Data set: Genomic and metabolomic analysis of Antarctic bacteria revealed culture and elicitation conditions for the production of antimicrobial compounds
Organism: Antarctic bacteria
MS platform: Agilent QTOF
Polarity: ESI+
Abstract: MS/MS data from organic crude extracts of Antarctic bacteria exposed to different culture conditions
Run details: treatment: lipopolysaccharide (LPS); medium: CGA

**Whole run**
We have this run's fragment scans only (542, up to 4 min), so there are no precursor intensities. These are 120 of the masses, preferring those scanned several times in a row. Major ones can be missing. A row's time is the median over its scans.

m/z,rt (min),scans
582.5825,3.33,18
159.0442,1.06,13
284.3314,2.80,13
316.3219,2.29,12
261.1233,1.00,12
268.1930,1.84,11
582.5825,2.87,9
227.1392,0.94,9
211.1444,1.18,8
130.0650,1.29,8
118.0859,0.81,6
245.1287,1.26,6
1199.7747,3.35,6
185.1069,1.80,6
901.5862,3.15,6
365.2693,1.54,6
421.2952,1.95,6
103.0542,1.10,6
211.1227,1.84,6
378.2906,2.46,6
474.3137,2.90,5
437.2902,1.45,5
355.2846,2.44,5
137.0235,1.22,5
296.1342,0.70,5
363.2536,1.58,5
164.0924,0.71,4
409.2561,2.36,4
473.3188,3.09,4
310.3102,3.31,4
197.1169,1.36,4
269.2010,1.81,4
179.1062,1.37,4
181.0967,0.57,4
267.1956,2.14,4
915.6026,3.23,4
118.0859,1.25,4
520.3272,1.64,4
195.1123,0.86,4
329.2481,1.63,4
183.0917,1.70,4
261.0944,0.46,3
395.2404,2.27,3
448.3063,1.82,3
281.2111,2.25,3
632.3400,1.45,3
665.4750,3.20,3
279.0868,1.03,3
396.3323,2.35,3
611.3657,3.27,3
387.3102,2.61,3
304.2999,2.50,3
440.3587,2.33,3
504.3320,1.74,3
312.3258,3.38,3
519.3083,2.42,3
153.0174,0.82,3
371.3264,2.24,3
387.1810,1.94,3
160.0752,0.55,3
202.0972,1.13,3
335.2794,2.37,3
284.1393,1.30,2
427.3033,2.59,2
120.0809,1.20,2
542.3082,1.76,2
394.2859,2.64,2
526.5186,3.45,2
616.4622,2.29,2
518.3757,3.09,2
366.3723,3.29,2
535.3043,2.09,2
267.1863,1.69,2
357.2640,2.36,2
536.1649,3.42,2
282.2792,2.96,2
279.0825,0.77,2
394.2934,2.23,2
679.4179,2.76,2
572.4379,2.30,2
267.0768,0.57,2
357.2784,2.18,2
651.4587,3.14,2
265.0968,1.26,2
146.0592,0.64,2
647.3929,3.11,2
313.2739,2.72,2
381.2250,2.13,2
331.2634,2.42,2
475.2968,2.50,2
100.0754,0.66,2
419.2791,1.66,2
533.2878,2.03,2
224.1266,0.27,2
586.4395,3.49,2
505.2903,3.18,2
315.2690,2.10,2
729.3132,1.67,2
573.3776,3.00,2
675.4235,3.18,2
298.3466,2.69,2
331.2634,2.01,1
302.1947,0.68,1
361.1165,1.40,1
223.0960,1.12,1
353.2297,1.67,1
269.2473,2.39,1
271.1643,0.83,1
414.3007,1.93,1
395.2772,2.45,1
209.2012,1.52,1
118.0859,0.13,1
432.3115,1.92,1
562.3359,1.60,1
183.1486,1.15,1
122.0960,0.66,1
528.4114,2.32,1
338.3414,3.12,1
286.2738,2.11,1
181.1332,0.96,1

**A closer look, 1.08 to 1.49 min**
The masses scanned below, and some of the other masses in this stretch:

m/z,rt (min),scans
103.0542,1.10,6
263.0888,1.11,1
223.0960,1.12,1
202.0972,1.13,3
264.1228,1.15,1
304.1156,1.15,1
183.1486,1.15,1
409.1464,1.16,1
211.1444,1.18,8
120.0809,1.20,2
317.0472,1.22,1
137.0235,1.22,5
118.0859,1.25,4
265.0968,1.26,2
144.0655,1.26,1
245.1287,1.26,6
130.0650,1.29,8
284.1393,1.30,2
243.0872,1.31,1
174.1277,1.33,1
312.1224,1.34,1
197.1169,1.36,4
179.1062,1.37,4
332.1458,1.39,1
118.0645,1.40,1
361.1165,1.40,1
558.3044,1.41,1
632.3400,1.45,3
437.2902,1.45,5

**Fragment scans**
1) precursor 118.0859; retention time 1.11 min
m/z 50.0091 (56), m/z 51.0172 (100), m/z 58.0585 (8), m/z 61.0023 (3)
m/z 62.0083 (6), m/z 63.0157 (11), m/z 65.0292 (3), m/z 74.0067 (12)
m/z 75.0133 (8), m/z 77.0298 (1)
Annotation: Composition C5H12NO2+; not identified further. A better scan would help confirm this. Some main peaks are unassigned, so the spectrum may be mixed.

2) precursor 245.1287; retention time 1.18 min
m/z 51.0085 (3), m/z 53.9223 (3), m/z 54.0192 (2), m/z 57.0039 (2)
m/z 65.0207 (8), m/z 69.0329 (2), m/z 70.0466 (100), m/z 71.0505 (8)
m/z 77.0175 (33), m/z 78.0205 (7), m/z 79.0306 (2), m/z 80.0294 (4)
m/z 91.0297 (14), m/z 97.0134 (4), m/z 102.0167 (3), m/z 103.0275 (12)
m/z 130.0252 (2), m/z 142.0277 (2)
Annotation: Ion formula probably C14H17N2O2+. A better scan would help confirm this. Some main peaks are unassigned, so the spectrum may be mixed.

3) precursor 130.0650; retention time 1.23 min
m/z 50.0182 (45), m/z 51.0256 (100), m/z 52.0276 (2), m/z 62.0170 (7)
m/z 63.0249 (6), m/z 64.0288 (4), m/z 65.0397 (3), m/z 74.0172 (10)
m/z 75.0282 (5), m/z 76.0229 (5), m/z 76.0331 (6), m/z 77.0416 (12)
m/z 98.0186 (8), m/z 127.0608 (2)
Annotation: Composition C9H8N+; not identified further. Some main peaks are unassigned, so the spectrum may be mixed.

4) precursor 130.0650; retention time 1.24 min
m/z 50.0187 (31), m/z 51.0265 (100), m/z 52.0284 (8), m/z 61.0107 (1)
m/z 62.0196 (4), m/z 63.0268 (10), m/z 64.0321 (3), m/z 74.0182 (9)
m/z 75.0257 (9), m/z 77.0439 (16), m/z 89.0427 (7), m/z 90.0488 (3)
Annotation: Composition C9H8N+; not identified further. Some main peaks are unassigned, so the spectrum may be mixed.

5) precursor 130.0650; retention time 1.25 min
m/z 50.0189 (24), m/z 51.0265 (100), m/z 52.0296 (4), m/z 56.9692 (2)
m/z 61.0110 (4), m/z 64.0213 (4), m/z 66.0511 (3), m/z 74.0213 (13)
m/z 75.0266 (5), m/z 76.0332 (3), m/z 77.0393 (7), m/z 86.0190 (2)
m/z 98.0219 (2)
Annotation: Composition C9H8N+; not identified further. Some main peaks are unassigned, so the spectrum may be mixed.

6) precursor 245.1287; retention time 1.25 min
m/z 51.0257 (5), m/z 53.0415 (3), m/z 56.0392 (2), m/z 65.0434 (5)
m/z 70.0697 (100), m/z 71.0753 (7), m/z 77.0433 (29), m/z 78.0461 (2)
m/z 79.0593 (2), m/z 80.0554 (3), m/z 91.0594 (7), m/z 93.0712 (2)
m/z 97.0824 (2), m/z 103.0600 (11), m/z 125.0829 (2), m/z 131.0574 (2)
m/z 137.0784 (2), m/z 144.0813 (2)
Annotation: Likely formula C14H16N2O2 ([M+H]+, ion C14H17N2O2+). Some main peaks are unassigned, so the spectrum may be mixed.

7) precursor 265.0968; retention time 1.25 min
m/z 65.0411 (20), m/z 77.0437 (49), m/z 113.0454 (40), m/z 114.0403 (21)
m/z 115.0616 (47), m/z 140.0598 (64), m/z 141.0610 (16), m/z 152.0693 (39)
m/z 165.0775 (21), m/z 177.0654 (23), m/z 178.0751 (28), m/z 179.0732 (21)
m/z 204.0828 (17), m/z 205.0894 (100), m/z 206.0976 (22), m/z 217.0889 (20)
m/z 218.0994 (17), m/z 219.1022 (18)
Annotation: Composition C16H13N2O2+; not identified further. A better scan would help confirm this.

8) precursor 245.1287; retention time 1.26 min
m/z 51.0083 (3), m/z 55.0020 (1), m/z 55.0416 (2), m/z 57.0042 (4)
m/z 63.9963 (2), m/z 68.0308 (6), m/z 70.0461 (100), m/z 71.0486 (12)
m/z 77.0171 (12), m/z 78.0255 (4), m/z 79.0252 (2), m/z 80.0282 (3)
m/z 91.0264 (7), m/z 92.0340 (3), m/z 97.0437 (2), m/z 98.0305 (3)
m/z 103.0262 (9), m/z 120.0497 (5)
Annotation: Ion formula probably C14H17N2O2+. A better scan would help confirm this. Some main peaks are unassigned, so the spectrum may be mixed.

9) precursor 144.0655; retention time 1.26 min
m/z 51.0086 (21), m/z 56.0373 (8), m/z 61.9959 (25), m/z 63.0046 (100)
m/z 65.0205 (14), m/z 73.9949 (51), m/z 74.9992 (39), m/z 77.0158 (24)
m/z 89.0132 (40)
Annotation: Ion formula probably C6H10NO3+. A better scan would help confirm this. Some main peaks are unassigned, so the spectrum may be mixed.

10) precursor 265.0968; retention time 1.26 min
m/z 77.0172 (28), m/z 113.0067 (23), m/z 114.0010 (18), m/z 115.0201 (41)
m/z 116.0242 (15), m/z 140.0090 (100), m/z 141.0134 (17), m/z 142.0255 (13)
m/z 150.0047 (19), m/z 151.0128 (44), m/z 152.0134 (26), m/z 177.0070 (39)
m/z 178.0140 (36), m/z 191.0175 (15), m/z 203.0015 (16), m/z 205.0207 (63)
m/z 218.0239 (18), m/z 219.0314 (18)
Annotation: Composition C16H13N2O2+; not identified further. A better scan would help confirm this. Some main peaks are unassigned, so the spectrum may be mixed.

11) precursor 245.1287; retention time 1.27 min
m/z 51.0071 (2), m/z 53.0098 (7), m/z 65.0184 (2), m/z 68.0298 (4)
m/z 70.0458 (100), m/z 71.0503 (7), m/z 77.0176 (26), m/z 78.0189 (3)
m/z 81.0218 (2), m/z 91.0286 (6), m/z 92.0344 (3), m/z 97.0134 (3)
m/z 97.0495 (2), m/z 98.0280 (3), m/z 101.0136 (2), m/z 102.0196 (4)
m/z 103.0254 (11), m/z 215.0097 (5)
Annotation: Ion formula probably C14H17N2O2+. A better scan would help confirm this. Some main peaks are unassigned, so the spectrum may be mixed.

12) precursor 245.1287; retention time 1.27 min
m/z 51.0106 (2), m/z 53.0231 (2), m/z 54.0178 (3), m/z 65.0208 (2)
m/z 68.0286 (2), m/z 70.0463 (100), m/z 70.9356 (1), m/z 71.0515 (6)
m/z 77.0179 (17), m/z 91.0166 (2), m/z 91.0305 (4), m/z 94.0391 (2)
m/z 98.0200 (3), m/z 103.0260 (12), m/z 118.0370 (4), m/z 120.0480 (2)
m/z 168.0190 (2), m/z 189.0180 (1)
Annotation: Ion formula probably C14H17N2O2+. A better scan would help confirm this. Some main peaks are unassigned, so the spectrum may be mixed.

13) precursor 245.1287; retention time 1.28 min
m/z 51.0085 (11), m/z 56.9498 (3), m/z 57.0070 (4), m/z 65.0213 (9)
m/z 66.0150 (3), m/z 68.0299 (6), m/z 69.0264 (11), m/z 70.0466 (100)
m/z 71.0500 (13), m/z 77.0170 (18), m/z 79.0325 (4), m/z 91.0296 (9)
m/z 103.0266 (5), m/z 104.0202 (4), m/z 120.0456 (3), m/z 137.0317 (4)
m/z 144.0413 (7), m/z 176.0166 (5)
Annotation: Ion formula probably C14H17N2O2+. A better scan would help confirm this. Some main peaks are unassigned, so the spectrum may be mixed.

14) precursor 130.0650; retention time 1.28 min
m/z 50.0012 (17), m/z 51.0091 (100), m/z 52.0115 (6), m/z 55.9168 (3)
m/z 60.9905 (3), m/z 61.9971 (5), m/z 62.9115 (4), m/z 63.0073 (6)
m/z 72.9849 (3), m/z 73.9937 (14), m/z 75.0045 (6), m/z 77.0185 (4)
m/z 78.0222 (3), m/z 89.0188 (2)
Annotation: Likely Quinoline, c1ccc2ncccc2c1 (C9H7N, [M+H]+). (p = 0.74).
Possible structures for C9H7N [M+H]+ (probability): Quinoline, c1ccc2ncccc2c1 0.74 | Isoquinoline, c1ccc2cnccc2c1 0.06 | none of these 0.20
Assigned peaks: 50.0012 C3N+ (C6H8 lost)

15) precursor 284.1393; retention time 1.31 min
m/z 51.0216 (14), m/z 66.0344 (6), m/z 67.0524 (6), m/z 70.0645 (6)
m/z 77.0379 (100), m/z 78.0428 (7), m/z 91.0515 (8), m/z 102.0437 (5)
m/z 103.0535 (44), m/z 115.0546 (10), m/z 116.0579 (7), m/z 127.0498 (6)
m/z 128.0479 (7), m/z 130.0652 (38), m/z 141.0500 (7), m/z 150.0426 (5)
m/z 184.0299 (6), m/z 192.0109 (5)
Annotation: Likely cyclo(L-Trp-L-Pro), O=C1NC(Cc2c[nH]c3ccccc23)C(=O)N2CCCC12 or a close isomer (C16H17N3O2, [M+H]+). (p = 0.78).
Assigned peaks: 130.0652 C9H8N+ | 128.0479 C9H6N+ | 127.0498 C5H7N2O2+ | 115.0546 C9H7+ | 103.0535 C8H7+ | 91.0515 C2H7N2O2+ | 77.0379 C6H5+ | 70.0645 C4H8N+ | 67.0524 C5H7+ | 66.0344 C4H4N+ | 51.0216 C4H3+

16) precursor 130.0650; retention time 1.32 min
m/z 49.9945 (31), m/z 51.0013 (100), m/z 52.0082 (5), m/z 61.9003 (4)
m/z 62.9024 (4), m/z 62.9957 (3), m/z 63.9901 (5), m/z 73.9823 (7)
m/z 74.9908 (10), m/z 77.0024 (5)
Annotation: Ion formula probably C9H8N+. Some main peaks are unassigned, so the spectrum may be mixed.

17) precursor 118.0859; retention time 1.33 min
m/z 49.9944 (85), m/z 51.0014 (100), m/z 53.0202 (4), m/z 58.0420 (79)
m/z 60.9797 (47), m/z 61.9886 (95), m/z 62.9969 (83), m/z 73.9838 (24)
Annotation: Ion formula probably C5H12NO2+. A better scan would help confirm this. Some main peaks are unassigned, so the spectrum may be mixed.

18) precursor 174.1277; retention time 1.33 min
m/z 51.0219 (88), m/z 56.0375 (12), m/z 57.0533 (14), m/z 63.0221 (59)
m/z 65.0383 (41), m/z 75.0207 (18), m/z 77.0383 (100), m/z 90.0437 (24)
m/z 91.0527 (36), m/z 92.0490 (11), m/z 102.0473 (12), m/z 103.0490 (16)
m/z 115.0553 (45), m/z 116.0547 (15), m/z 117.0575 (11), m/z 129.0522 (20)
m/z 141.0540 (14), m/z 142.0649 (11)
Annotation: [M+H]+ of C12H15N; best candidate, uncertain: 2,2,4-Trimethyl-1,2-dihydroquinoline, CC1=CC(C)(C)Nc2ccccc21. (p = 0.54).
Possible structures for C12H15N [M+H]+ (probability): 2,2,4-Trimethyl-1,2-dihydroquinoline, CC1=CC(C)(C)Nc2ccccc21 0.54 | none of these 0.46
Assigned peaks: 115.0553 C9H7+ (C3H9N lost) | 92.0490 C6H6N+ (C6H10 lost) | 91.0527 C7H7+ (C5H9N lost) | 77.0383 C6H5+ (C6H11N lost) | 65.0383 C5H5+ | 63.0221 C5H3+ | 51.0219 C4H3+

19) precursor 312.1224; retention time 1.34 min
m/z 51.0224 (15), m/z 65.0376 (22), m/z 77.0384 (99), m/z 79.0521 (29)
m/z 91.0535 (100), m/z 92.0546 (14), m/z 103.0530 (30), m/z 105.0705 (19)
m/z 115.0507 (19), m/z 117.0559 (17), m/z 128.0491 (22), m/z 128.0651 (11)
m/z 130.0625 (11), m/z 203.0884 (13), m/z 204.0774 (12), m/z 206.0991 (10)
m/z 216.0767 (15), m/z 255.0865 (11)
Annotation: Ion formula probably C18H18NO4+. (p = 0.58).
Assigned peaks: 128.0491 C9H6N+ | 105.0705 C8H9+ | 103.0530 C8H7+ | 91.0535 C7H7+ | 77.0384 C6H5+ | 65.0376 C5H5+ | 51.0224 C4H3+

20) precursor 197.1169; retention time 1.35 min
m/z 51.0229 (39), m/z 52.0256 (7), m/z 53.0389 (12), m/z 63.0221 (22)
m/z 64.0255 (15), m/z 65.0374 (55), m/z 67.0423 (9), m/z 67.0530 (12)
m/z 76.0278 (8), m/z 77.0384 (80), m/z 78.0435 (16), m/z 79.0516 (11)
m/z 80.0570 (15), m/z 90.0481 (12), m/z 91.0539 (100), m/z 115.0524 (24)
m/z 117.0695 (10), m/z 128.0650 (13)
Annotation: Likely formula C11H16O3 ([M+H]+, ion C11H17O3+). (p = 0.82).
Assigned peaks: 117.0695 C9H9+ | 115.0524 C9H7+ | 91.0539 C7H7+ | 77.0384 C6H5+ | 67.0530 C5H7+ | 65.0374 C5H5+ | 63.0221 C5H3+ | 53.0389 C4H5+ | 51.0229 C4H3+

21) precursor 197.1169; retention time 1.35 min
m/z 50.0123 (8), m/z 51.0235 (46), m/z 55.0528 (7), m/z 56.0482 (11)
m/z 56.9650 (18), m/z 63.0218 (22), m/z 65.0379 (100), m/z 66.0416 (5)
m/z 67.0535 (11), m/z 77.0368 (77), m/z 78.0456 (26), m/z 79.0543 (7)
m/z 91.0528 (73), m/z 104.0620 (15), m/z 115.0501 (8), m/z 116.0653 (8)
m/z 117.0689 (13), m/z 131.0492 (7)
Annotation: Likely formula C11H16O3 ([M+H]+, ion C11H17O3+). (p = 0.83).
Assigned peaks: 131.0492 C9H7O+ | 117.0689 C9H9+ | 91.0528 C7H7+ | 79.0543 C6H7+ | 77.0368 C6H5+ | 67.0535 C5H7+ | 65.0379 C5H5+ | 63.0218 C5H3+ | 55.0528 C4H7+ | 51.0235 C4H3+

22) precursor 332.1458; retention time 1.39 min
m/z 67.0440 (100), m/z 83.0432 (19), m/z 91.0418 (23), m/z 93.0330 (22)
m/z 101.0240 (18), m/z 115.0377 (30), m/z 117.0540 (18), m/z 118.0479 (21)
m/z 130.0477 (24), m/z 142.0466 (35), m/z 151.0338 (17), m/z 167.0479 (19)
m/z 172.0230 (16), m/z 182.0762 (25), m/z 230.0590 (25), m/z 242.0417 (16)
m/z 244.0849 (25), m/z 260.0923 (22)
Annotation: Small ions: 118.0479 C4H8NO3+, 117.0540 C5H9O3+. No formula scored well. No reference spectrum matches.

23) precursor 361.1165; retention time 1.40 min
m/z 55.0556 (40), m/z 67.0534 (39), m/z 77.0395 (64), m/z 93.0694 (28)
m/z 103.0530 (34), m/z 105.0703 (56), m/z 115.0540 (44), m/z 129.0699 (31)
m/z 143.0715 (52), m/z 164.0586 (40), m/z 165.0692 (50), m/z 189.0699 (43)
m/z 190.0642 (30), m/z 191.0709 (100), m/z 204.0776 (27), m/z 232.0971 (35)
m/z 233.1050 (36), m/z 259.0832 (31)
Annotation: Small ions: 129.0699 C10H9+, 115.0540 C9H7+, 105.0703 C8H9+, 55.0556 C4H7+. Tentative formulas, best first: C21H17N2O4+ 0.27. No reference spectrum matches.

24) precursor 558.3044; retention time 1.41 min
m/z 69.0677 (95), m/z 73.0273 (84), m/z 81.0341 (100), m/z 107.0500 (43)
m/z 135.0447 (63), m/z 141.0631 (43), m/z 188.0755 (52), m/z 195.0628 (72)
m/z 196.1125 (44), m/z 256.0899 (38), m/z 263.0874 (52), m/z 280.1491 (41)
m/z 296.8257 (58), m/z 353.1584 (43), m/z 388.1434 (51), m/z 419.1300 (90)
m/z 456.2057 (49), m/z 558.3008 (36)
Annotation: Small ions: 73.0273 C3H5O2+. No formula scored well. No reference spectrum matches.

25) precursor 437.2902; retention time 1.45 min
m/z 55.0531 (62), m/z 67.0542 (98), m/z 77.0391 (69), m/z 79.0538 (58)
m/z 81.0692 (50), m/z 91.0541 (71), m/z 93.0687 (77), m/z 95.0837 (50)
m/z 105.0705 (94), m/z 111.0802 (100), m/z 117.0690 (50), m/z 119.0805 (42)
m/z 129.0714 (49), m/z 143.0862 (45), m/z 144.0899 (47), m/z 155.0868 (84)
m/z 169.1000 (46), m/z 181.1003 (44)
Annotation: Ion formula probably C25H41O6+. (p = 0.87).
Assigned peaks: 181.1003 C14H13+ | 169.1000 C13H13+ | 143.0862 C11H11+ | 117.0690 C9H9+ | 111.0802 C7H11O+ | 105.0705 C8H9+ | 95.0837 C7H11+ | 93.0687 C7H9+ | 91.0541 C7H7+ | 81.0692 C6H9+ | 79.0538 C6H7+ | 77.0391 C6H5+ | 67.0542 C5H7+ | 55.0531 C4H7+

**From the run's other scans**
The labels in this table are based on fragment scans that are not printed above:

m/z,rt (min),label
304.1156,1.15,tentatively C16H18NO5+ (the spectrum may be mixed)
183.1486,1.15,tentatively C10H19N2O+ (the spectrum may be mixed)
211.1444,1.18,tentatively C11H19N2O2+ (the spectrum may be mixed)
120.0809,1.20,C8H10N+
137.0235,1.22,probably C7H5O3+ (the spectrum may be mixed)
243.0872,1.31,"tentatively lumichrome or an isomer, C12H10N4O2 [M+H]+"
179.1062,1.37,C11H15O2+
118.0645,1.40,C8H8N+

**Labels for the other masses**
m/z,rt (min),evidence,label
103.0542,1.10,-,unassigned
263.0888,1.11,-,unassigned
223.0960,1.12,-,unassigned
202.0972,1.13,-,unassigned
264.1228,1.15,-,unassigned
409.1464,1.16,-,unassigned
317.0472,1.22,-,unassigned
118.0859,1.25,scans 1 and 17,probably C5H12NO2+ (the spectrum may be mixed)
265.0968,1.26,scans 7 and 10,probably C16H13N2O2+
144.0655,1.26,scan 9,tentatively C6H10NO3+ (the spectrum may be mixed)
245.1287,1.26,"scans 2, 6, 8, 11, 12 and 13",probably C14H16N2O2 [M+H]+ (the spectrum may be mixed)
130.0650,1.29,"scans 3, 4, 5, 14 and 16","likely Quinoline, C9H7N [M+H]+"
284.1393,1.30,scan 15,"likely cyclo(L-Trp-L-Pro) or an isomer, C16H17N3O2 [M+H]+"
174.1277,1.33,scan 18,"tentatively 2,2,4-Trimethyl-1,2-dihydroquinoline, C12H15N [M+H]+, usually a lab contaminant"
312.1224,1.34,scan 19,tentatively C18H18NO4+
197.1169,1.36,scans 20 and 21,probably C11H16O3 [M+H]+
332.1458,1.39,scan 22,unassigned
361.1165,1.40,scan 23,unassigned
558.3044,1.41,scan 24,unassigned
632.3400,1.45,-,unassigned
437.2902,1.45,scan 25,tentatively C25H41O6+